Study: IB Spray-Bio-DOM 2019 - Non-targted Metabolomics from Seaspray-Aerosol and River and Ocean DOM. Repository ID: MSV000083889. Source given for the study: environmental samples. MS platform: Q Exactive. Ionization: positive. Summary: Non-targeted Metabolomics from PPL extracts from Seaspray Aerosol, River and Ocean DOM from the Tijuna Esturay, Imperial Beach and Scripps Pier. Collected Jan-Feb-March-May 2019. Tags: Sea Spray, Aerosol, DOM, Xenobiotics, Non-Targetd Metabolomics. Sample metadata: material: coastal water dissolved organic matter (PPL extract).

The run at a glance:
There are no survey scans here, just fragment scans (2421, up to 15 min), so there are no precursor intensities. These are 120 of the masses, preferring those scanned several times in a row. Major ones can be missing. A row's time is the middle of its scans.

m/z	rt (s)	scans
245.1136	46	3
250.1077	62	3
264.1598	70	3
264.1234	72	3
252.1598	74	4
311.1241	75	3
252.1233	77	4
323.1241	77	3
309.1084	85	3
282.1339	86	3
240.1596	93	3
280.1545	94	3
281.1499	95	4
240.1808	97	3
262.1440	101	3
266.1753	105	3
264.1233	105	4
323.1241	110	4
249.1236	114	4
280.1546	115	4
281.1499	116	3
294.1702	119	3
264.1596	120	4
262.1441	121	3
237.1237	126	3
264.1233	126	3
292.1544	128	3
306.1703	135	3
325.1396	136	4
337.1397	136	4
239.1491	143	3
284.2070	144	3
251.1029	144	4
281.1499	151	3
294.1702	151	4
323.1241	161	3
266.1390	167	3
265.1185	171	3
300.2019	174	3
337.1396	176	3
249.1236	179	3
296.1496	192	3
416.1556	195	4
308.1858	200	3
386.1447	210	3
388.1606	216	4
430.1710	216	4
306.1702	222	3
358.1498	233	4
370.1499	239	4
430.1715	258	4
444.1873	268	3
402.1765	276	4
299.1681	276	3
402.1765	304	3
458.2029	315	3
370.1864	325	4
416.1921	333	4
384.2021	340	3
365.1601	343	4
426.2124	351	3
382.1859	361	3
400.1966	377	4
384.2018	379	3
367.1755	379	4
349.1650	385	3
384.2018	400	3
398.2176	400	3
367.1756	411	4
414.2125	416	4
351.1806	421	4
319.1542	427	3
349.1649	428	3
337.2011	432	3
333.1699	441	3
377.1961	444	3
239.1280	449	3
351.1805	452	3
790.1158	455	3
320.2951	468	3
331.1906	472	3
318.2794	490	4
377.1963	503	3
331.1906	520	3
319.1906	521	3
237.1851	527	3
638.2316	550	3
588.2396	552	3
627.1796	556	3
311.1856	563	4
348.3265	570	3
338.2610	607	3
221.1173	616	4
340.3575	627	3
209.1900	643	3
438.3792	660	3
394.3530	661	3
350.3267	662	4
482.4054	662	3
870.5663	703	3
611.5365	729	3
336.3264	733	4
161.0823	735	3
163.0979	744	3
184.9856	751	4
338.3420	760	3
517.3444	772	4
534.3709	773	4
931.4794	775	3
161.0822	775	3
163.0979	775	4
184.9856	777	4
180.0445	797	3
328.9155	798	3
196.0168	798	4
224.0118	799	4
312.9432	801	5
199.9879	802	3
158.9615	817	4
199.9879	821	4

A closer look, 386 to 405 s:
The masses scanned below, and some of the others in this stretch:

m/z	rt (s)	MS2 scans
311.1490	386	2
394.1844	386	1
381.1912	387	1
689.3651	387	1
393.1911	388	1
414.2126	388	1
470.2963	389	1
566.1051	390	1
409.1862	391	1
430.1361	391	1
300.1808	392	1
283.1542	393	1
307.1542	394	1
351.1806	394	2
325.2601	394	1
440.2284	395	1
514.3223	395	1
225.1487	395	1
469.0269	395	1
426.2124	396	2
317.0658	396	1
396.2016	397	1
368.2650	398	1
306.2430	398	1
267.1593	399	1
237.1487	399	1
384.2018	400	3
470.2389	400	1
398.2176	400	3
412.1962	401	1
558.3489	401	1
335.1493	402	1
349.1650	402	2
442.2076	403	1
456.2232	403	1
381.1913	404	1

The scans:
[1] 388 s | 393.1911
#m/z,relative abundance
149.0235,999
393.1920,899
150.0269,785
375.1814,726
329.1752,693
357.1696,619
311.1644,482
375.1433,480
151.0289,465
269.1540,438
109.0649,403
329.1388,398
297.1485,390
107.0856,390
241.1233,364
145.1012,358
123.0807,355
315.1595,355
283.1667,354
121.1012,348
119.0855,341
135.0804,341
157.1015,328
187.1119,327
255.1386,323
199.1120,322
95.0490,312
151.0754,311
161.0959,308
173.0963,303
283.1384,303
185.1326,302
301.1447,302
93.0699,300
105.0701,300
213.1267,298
Ion C21H29O7+, likely [M+H]+ of C21H28O7; structure open. (p = 0.83). Likely class: Prenol lipids.
Assigned peaks: 93.0699 C7H9+ | 95.0490 C6H7O+ | 105.0701 C8H9+ | 107.0856 C8H11+ | 109.0649 C7H9O+ | 119.0855 C9H11+ | 121.1012 C9H13+ | 123.0807 C8H11O+ | 135.0804 C9H11O+ | 145.1012 C11H13+ | 149.0235 C8H5O3+ | 151.0754 C9H11O2+ | 157.1015 C12H13+ | 161.0959 C11H13O+ | 173.0963 C12H13O+ | 185.1326 C14H17+ | 187.1119 C13H15O+ | 199.1120 C14H15O+ (C7H14O6 lost) | 213.1267 C15H17O+ (C6H12O6 lost) | 241.1233 C16H17O2+ (C5H12O5 lost) | 255.1386 C17H19O2+ (C4H10O5 lost) | 269.1540 C18H21O2+ (C3H8O5 lost) | 297.1485 C19H21O3+ | 301.1447 C18H21O4+ (C3H8O3 lost) | 311.1644 C20H23O3+ | 315.1595 C19H23O4+ (C2H6O3 lost) | 329.1388 C19H21O5+ | 329.1752 C20H25O4+ (CH2O2 + H2O lost) | 357.1696 C21H25O5+ (2 H2O lost) | 375.1814 C21H27O6+ (H2O lost) | 393.1920 C21H29O7+ precursor

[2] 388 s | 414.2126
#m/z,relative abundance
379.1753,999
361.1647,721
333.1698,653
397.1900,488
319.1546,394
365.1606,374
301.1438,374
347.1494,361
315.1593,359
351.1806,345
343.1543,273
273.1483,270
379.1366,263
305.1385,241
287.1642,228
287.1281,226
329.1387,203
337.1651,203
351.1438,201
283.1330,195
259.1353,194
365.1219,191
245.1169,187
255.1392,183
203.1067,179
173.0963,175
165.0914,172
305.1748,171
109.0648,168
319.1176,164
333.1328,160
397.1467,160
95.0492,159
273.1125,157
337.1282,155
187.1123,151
Ion C20H32NO8+, likely [M+NH4]+ of C20H28O8; structure open. (p = 0.96).
Assigned peaks: 95.0492 C6H7O+ | 109.0648 C7H9O+ | 165.0914 C10H13O2+ | 173.0963 C12H13O+ | 187.1123 C13H15O+ | 203.1067 C13H15O2+ | 255.1392 C17H19O2+ | 273.1483 C17H21O3+ | 283.1330 C18H19O3+ | 287.1281 C17H19O4+ | 287.1642 C18H23O3+ | 301.1438 C18H21O4+ | 305.1385 C17H21O5+ | 305.1748 C18H25O4+ (C2H7NO4 lost) | 315.1593 C19H23O4+ | 319.1176 C17H19O6+ | 319.1546 C18H23O5+ | 329.1387 C19H21O5+ | 333.1328 C18H21O6+ | 333.1698 C19H25O5+ | 337.1282 C17H21O7+ | 337.1651 C18H25O6+ (C2H7NO2 lost) | 343.1543 C20H23O5+ | 347.1494 C19H23O6+ | 351.1438 C18H23O7+ | 351.1806 C19H27O6+ (CH5NO2 lost) | 361.1647 C20H25O6+ (2 H2O + NH3 lost) | 365.1606 C19H25O7+ | 379.1753 C20H27O7+ (H2O + NH3 lost)

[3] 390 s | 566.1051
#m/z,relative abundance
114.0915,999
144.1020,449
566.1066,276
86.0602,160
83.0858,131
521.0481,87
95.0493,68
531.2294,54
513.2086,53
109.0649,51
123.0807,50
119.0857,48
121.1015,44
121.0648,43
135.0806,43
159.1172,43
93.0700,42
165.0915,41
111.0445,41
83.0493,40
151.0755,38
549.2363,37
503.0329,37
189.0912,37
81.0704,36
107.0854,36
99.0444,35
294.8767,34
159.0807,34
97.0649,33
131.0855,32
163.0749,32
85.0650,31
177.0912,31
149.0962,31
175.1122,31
Small ions: 144.1020 C7H14NO2+, 123.0807 C8H11O+, 114.0915 C6H12NO+, 109.0649 C7H9O+, 95.0493 C6H7O+, 86.0602 C4H8NO+, 83.0858 C6H11+.

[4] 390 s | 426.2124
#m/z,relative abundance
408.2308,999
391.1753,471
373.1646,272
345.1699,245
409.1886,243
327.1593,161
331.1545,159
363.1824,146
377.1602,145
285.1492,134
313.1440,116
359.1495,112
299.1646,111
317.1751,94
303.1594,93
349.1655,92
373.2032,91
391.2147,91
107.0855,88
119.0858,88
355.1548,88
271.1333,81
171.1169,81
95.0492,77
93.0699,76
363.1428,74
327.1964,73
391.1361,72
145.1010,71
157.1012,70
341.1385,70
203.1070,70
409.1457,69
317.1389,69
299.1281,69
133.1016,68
Ion C21H32NO8+, likely [M+NH4]+ of C21H28O8; structure open. (p = 0.96).
Assigned peaks: 93.0699 C7H9+ | 95.0492 C6H7O+ | 107.0855 C8H11+ | 119.0858 C9H11+ | 133.1016 C10H13+ | 145.1010 C11H13+ | 157.1012 C12H13+ | 171.1169 C13H15+ | 203.1070 C13H15O2+ | 285.1492 C18H21O3+ | 299.1281 C18H19O4+ | 299.1646 C19H23O3+ | 303.1594 C18H23O4+ (C3H9NO4 lost) | 313.1440 C19H21O4+ | 317.1389 C18H21O5+ | 317.1751 C19H25O4+ (C2H7NO4 lost) | 327.1593 C20H23O4+ | 331.1545 C19H23O5+ | 341.1385 C20H21O5+ | 345.1699 C20H25O5+ | 349.1655 C19H25O6+ (C2H7NO2 lost) | 355.1548 C21H23O5+ | 359.1495 C20H23O6+ | 373.1646 C21H25O6+ (2 H2O + NH3 lost) | 377.1602 C20H25O7+ | 391.1753 C21H27O7+ (H2O + NH3 lost)

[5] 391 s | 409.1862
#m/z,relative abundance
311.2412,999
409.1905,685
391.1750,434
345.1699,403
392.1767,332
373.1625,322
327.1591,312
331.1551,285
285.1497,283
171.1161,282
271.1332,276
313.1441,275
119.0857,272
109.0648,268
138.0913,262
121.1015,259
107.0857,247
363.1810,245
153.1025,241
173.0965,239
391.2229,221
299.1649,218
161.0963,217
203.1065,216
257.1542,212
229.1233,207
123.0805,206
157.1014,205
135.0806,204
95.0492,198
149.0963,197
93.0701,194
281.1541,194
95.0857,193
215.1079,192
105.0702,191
Appears at about the same time as scan 4, and the two masses fit one molecule, C21H28O8, as [M+NH4]+ there and [M+H]+ here. That would make the ion C21H29O8+.
Assigned peaks: 93.0701 C7H9+ | 95.0492 C6H7O+ | 95.0857 C7H11+ | 105.0702 C8H9+ | 107.0857 C8H11+ | 109.0648 C7H9O+ | 119.0857 C9H11+ | 121.1015 C9H13+ | 123.0805 C8H11O+ | 135.0806 C9H11O+ | 149.0963 C10H13O+ | 157.1014 C12H13+ | 161.0963 C11H13O+ | 171.1161 C13H15+ | 173.0965 C12H13O+ | 203.1065 C13H15O2+ | 215.1079 C14H15O2+ (C7H14O6 lost) | 229.1233 C15H17O2+ (C6H12O6 lost) | 257.1542 C17H21O2+ (C4H8O6 lost) | 271.1332 C17H19O3+ (C4H10O5 lost) | 281.1541 C19H21O2+ | 285.1497 C18H21O3+ (C3H8O5 lost) | 299.1649 C19H23O3+ (C2H6O5 lost) | 313.1441 C19H21O4+ | 327.1591 C20H23O4+ | 331.1551 C19H23O5+ (C2H6O3 lost) | 345.1699 C20H25O5+ (CH2O2 + H2O lost) | 363.1810 C20H27O6+ (CH2O2 lost) | 391.1750 C21H27O7+ (H2O lost) | 409.1905 C21H29O8+ precursor

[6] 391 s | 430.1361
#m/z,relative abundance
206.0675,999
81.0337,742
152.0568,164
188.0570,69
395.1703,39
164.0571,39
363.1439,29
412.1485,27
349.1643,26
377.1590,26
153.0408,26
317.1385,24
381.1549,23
Tentative formulas, best first: C19H28NO6S2+ 0.56. Top candidate: [M+H]+ of C19H27NO6S2. Under C19H28NO6S2+: peaks explained: 206.0675 C8H16NOS2+, 188.0570 C8H14NS2+, 152.0568 C5H14NS2+, 81.0337 C5H5O+.

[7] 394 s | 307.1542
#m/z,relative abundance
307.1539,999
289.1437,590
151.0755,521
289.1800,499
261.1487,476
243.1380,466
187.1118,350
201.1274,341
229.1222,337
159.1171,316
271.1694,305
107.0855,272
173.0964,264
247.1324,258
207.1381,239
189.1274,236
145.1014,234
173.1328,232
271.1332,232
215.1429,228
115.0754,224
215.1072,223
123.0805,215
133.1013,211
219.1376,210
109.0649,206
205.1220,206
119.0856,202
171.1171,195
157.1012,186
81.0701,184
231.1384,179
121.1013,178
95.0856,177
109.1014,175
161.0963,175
Ion C17H23O5+, likely [M+H]+ of C17H22O5; structure open. (p = 0.78).
Assigned peaks: 81.0701 C6H9+ | 95.0856 C7H11+ | 107.0855 C8H11+ | 109.0649 C7H9O+ (C10H14O4 lost) | 109.1014 C8H13+ (C9H10O5 lost) | 115.0754 C6H11O2+ (C11H12O3 lost) | 119.0856 C9H11+ (C8H12O5 lost) | 121.1013 C9H13+ (C8H10O5 lost) | 123.0805 C8H11O+ (C9H12O4 lost) | 133.1013 C10H13+ (C7H10O5 lost) | 145.1014 C11H13+ (C6H10O5 lost) | 151.0755 C9H11O2+ (C8H12O3 lost) | 157.1012 C12H13+ (C5H10O5 lost) | 159.1171 C12H15+ (C5H8O5 lost) | 161.0963 C11H13O+ (C6H10O4 lost) | 171.1171 C13H15+ (C4H8O5 lost) | 173.0964 C12H13O+ (C5H10O4 lost) | 173.1328 C13H17+ (C4H6O5 lost) | 187.1118 C13H15O+ (C4H8O4 lost) | 189.1274 C13H17O+ (C4H6O4 lost) | 201.1274 C14H17O+ (C3H6O4 lost) | 205.1220 C13H17O2+ (C4H6O3 lost) | 207.1381 C13H19O2+ (C4H4O3 lost) | 215.1072 C14H15O2+ (C3H8O3 lost) | 215.1429 C15H19O+ (C2H4O4 lost) | 219.1376 C14H19O2+ (C3H4O3 lost) | 229.1222 C15H17O2+ (C2H6O3 lost) | 231.1384 C15H19O2+ (C2H4O3 lost) | 243.1380 C16H19O2+ (CH2O2 + H2O lost) | 247.1324 C15H19O3+ (C2H4O2 lost) | 261.1487 C16H21O3+ (CH2O2 lost) | 271.1332 C17H19O3+ (2 H2O lost) | 289.1437 C17H21O4+ (H2O lost) | 307.1539 C17H23O5+ precursor
Possible structures for C17H22O5 [M+H]+ (probability): Tenulin, CC1CC2OC(=O)C3(C)C2C(OC3(C)O)C2(C)C(=O)C=CC12 0.10 | Arnicolide A, CC(=O)OC1C2C(CC(C)C3C=CC(=O)C31C)OC(=O)C2C 0.04 | none of these 0.86

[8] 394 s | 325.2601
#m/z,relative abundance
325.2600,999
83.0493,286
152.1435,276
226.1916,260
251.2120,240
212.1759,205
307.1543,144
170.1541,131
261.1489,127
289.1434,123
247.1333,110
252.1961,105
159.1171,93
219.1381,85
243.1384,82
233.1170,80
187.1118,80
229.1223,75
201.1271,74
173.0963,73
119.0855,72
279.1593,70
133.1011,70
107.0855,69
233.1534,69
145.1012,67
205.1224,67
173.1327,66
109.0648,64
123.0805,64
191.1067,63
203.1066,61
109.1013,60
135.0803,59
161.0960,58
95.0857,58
Ion formula probably C17H33N4O2+. (p = 0.67).
Assigned peaks: 83.0493 C5H7O+ | 95.0857 C7H11+ | 107.0855 C8H11+ | 109.0648 C7H9O+ | 109.1013 C8H13+ | 119.0855 C9H11+ | 123.0805 C8H11O+ | 133.1011 C10H13+ (C7H20N4O2 lost) | 135.0803 C9H11O+ (C8H22N4O lost) | 145.1012 C11H13+ | 152.1435 C10H18N+ (C7H15N3O2 lost) | 159.1171 C12H15+ | 161.0960 C11H13O+ | 170.1541 C10H20NO+ (C7H13N3O lost) | 173.0963 C12H13O+ | 173.1327 C13H17+ | 212.1759 C11H22N3O+ (C6H11NO lost) | 226.1916 C12H24N3O+ (C5H9NO lost) | 251.2120 C15H27N2O+ (C2H6N2O lost) | 252.1961 C15H26NO2+ (C2H7N3 lost) | 325.2600 C17H33N4O2+ precursor

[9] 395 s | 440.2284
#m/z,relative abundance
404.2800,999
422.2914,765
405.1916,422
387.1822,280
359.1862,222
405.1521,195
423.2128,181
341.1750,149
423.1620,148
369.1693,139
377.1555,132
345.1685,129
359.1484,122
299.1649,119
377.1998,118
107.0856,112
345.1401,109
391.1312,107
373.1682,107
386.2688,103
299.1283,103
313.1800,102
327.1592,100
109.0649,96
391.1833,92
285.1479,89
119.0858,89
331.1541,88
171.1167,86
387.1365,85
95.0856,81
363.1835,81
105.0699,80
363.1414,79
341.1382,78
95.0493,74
Ion C22H34NO8+, likely [M+NH4]+ of C22H30O8; structure open.

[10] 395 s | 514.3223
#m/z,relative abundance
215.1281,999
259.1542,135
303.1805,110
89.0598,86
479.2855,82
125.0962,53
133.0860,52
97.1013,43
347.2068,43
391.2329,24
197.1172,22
Ion C23H48NO11+, likely [M+NH4]+ of C23H44O11; structure open. (p = 0.88).
Assigned peaks: 89.0598 C4H9O2+ | 97.1013 C7H13+ | 125.0962 C8H13O+ | 133.0860 C6H13O3+ | 215.1281 C11H19O4+ | 259.1542 C13H23O5+ | 479.2855 C23H43O10+ (H2O + NH3 lost)
Possible structures for C23H44O11 [M+NH4]+ (probability): O=C(O)CCCCCCCC(=O)OCCOCCOCCOCCOCCOCCOCCO (in silico) 0.15 | O=C(CCCCCCCC(=O)OCCOCCOCCOCCO)OCCOCCOCCO (in silico) 0.07 | none of these 0.78

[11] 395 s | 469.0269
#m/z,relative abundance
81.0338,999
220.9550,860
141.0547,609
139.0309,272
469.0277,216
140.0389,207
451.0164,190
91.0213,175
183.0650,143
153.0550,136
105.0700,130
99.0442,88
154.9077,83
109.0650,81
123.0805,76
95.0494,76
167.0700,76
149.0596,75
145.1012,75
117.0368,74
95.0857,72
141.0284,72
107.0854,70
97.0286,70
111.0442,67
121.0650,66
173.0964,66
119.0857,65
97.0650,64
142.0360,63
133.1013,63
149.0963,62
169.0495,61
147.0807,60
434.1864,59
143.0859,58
Precursor loses H2O to 451.0164. Small ions: 169.0495 C8H9O4+, 153.0550 C8H9O3+, 149.0963 C10H13O+, 145.1012 C11H13+, 143.0859 C11H11+, 141.0547 C7H9O3+, 133.1013 C10H13+, 123.0805 C8H11O+, 121.0650 C8H9O+, 119.0857 C9H11+, 111.0442 C6H7O2+, 109.0650 C7H9O+, 107.0854 C8H11+, 105.0700 C8H9+, 99.0442 C5H7O2+, 97.0650 C6H9O+, 97.0286 C5H5O2+, 95.0857 C7H11+, 95.0494 C6H7O+, 81.0338 C5H5O+.

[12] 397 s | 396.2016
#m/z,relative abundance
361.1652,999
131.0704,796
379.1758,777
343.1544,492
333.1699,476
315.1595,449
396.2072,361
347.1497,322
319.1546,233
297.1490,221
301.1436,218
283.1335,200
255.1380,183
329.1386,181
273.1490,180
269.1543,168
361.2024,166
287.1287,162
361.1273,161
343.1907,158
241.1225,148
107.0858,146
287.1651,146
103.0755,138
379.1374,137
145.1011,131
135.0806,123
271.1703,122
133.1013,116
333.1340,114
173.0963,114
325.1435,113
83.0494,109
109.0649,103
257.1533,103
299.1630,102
Ion C20H30NO7+, likely [M+NH4]+ of C20H26O7; structure open. (p = 0.98).
Assigned peaks: 83.0494 C5H7O+ | 103.0755 C5H11O2+ | 107.0858 C8H11+ | 109.0649 C7H9O+ | 131.0704 C6H11O3+ | 133.1013 C10H13+ | 135.0806 C9H11O+ | 145.1011 C11H13+ | 173.0963 C12H13O+ | 255.1380 C17H19O2+ | 257.1533 C17H21O2+ (C3H9NO5 lost) | 269.1543 C18H21O2+ | 271.1703 C18H23O2+ (C2H7NO5 lost) | 273.1490 C17H21O3+ (C3H9NO4 lost) | 283.1335 C18H19O3+ | 287.1287 C17H19O4+ | 287.1651 C18H23O3+ (C2H7NO4 lost) | 297.1490 C19H21O3+ | 301.1436 C18H21O4+ | 315.1595 C19H23O4+ | 319.1546 C18H23O5+ (C2H7NO2 lost) | 325.1435 C20H21O4+ | 329.1386 C19H21O5+ | 333.1340 C18H21O6+ | 333.1699 C19H25O5+ (CH5NO2 lost) | 343.1544 C20H23O5+ (2 H2O + NH3 lost) | 347.1497 C19H23O6+ | 361.1652 C20H25O6+ (H2O + NH3 lost) | 379.1758 C20H27O7+ (NH3 lost)

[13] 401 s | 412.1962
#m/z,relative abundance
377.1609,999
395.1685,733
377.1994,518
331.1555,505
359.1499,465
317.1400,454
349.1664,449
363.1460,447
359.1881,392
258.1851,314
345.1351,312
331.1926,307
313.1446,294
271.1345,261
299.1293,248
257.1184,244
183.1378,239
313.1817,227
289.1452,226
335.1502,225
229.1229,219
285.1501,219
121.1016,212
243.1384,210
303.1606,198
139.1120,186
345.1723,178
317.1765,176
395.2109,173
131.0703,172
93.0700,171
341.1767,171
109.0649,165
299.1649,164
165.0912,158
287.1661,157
Ion formula C20H30NO8+; adduct and structure open.

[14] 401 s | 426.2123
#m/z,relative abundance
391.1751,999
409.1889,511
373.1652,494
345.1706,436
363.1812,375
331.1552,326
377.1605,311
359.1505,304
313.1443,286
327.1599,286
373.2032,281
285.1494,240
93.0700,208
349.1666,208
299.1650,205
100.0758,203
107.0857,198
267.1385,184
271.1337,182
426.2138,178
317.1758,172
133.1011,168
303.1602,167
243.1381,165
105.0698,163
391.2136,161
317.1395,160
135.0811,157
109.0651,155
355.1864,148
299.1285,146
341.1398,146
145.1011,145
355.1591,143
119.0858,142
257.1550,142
Ion formula C21H32NO8+; adduct and structure open. (p = 1.00).
Assigned peaks: 93.0700 C7H9+ | 105.0698 C8H9+ | 107.0857 C8H11+ | 109.0651 C7H9O+ | 119.0858 C9H11+ | 133.1011 C10H13+ | 135.0811 C9H11O+ | 145.1011 C11H13+ | 243.1381 C16H19O2+ (C5H13NO6 lost) | 267.1385 C18H19O2+ | 285.1494 C18H21O3+ | 299.1285 C18H19O4+ | 299.1650 C19H23O3+ | 303.1602 C18H23O4+ (C3H9NO4 lost) | 313.1443 C19H21O4+ | 317.1395 C18H21O5+ | 317.1758 C19H25O4+ (C2H7NO4 lost) | 327.1599 C20H23O4+ | 331.1552 C19H23O5+ | 341.1398 C20H21O5+ | 345.1706 C20H25O5+ | 359.1505 C20H23O6+ | 363.1812 C20H27O6+ (CH5NO2 lost) | 373.1652 C21H25O6+ (2 H2O + NH3 lost) | 377.1605 C20H25O7+ | 391.1751 C21H27O7+ (H2O + NH3 lost) | 426.2138 C21H32NO8+ precursor

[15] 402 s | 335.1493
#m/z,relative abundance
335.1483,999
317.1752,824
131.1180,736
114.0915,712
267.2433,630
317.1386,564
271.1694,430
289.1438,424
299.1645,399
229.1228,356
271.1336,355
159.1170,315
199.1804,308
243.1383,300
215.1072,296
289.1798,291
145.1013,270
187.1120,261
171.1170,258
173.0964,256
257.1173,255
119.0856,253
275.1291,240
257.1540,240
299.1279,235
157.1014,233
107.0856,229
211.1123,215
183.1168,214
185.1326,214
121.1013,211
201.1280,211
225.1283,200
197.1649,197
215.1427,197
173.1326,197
Ion formula probably C18H23O6+. (p = 0.60).
Assigned peaks: 107.0856 C8H11+ | 119.0856 C9H11+ | 121.1013 C9H13+ | 145.1013 C11H13+ (C7H10O6 lost) | 157.1014 C12H13+ (C6H10O6 lost) | 159.1170 C12H15+ (C6H8O6 lost) | 171.1170 C13H15+ (C5H8O6 lost) | 173.0964 C12H13O+ (C6H10O5 lost) | 173.1326 C13H17+ (C5H6O6 lost) | 183.1168 C14H15+ (C4H8O6 lost) | 185.1326 C14H17+ (C4H6O6 lost) | 187.1120 C13H15O+ (C5H8O5 lost) | 201.1280 C14H17O+ (C4H6O5 lost) | 211.1123 C15H15O+ (C3H8O5 lost) | 215.1072 C14H15O2+ (C4H8O4 lost) | 215.1427 C15H19O+ (C3H4O5 lost) | 225.1283 C16H17O+ (C2H6O5 lost) | 229.1228 C15H17O2+ (C3H6O4 lost) | 243.1383 C16H19O2+ (C2H4O4 lost) | 257.1173 C16H17O3+ (C2H6O3 lost) | 257.1540 C17H21O2+ (CH2O4 lost) | 271.1336 C17H19O3+ (CH2O2 + H2O lost) | 275.1291 C16H19O4+ (C2H4O2 lost) | 289.1438 C17H21O4+ (CH2O2 lost) | 299.1279 C18H19O4+ (2 H2O lost) | 317.1386 C18H21O5+ (H2O lost) | 335.1483 C18H23O6+ precursor

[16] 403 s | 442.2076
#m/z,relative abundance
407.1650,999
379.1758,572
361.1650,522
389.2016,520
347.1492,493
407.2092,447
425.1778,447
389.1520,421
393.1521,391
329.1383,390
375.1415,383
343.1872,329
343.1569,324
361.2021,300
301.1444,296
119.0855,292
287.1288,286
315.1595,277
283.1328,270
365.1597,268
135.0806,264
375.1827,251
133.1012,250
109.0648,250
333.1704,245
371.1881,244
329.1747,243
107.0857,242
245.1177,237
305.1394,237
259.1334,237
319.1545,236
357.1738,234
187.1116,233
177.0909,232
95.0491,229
Ion formula probably C21H32NO9+. This spectrum alone may not be enough to confirm it. (p = 0.62).
Assigned peaks: 95.0491 C6H7O+ | 107.0857 C8H11+ | 109.0648 C7H9O+ | 119.0855 C9H11+ | 133.1012 C10H13+ | 135.0806 C9H11O+ | 177.0909 C11H13O2+ | 187.1116 C13H15O+ | 245.1177 C15H17O3+ (C6H15NO6 lost) | 259.1334 C16H19O3+ (C5H13NO6 lost) | 283.1328 C18H19O3+ | 301.1444 C18H21O4+ | 305.1394 C17H21O5+ (C4H11NO4 lost) | 315.1595 C19H23O4+ | 319.1545 C18H23O5+ (C3H9NO4 lost) | 329.1383 C19H21O5+ | 329.1747 C20H25O4+ | 333.1704 C19H25O5+ (C2H7NO4 lost) | 347.1492 C19H23O6+ | 361.1650 C20H25O6+ | 365.1597 C19H25O7+ (C2H7NO2 lost) | 379.1758 C20H27O7+ (CH5NO2 lost)

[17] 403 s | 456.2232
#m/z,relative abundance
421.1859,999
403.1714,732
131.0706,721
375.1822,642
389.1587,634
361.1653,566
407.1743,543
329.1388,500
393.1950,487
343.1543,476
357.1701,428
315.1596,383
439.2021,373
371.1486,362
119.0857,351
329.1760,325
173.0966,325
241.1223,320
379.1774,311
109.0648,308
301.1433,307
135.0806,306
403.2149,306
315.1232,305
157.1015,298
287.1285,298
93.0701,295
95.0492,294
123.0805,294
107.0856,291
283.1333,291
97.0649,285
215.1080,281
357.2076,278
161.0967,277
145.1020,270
Ion C22H34NO9+, likely [M+NH4]+ of C22H30O9; structure open. (p = 0.95).
Assigned peaks: 93.0701 C7H9+ | 95.0492 C6H7O+ | 97.0649 C6H9O+ | 107.0856 C8H11+ | 109.0648 C7H9O+ | 119.0857 C9H11+ | 123.0805 C8H11O+ | 131.0706 C6H11O3+ | 135.0806 C9H11O+ | 145.1020 C11H13+ | 157.1015 C12H13+ | 161.0967 C11H13O+ | 173.0966 C12H13O+ | 241.1223 C16H17O2+ | 315.1596 C19H23O4+ | 329.1388 C19H21O5+ | 329.1760 C20H25O4+ | 343.1543 C20H23O5+ | 357.1701 C21H25O5+ | 361.1653 C20H25O6+ | 371.1486 C21H23O6+ | 389.1587 C21H25O7+ | 421.1859 C22H29O8+ (H2O + NH3 lost)

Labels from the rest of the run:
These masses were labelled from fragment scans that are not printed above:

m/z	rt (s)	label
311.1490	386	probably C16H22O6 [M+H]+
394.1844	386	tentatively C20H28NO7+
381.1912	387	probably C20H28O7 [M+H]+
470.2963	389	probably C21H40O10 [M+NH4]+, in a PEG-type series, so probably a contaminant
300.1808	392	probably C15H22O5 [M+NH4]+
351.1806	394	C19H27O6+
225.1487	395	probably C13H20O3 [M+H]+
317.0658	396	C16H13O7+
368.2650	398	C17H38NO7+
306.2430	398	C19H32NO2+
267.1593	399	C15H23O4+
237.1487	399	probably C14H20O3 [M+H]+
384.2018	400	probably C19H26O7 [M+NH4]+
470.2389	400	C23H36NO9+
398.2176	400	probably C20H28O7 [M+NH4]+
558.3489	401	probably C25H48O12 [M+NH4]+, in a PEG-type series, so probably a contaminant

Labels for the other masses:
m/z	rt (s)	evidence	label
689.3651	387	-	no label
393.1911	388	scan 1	probably C21H28O7 [M+H]+
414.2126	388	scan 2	probably C20H28O8 [M+NH4]+
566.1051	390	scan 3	no label
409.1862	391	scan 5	probably C21H28O8 [M+H]+
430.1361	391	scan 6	no label
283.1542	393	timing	probably [M+H]+ of the molecule that gives 300.1808 (C15H22O5)
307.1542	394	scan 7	probably C17H22O5 [M+H]+
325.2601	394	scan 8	tentatively C17H33N4O2+
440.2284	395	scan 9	probably C22H30O8 [M+NH4]+
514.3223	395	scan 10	probably C23H44O11 [M+NH4]+, in a PEG-type series, so probably a contaminant
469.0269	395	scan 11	no label
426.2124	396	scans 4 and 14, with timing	probably [M+NH4]+ of the molecule that gives 409.1862 (C21H28O8)
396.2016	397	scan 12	probably C20H26O7 [M+NH4]+
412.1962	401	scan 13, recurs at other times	probably C20H30NO8+ (perhaps background, or a peak's tail)
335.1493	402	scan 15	tentatively C18H23O6+
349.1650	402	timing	probably [M+H-H2O]+ of the molecule that gives 384.2018 (C19H26O7)
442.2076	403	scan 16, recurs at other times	tentatively C21H32NO9+ (perhaps background, or a peak's tail)
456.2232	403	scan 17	probably C22H30O9 [M+NH4]+
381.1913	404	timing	probably [M+H]+ of the molecule that gives 398.2176 (C20H28O7)

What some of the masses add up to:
- At 391 s, 2 masses probably come from one molecule, C21H28O8: 409.1862 [M+H]+ and 426.2124 [M+NH4]+.
- At 392 s, 2 masses probably come from one molecule, C15H22O5: 300.1808 [M+NH4]+ and 283.1542 [M+H]+.
- At 400 s, 2 masses probably come from one molecule, C19H26O7: 384.2018 [M+NH4]+ and 349.1650 [M+H-H2O]+.
- At 400 s, 2 masses probably come from one molecule, C20H28O7: 398.2176 [M+NH4]+ and 381.1913 [M+H]+.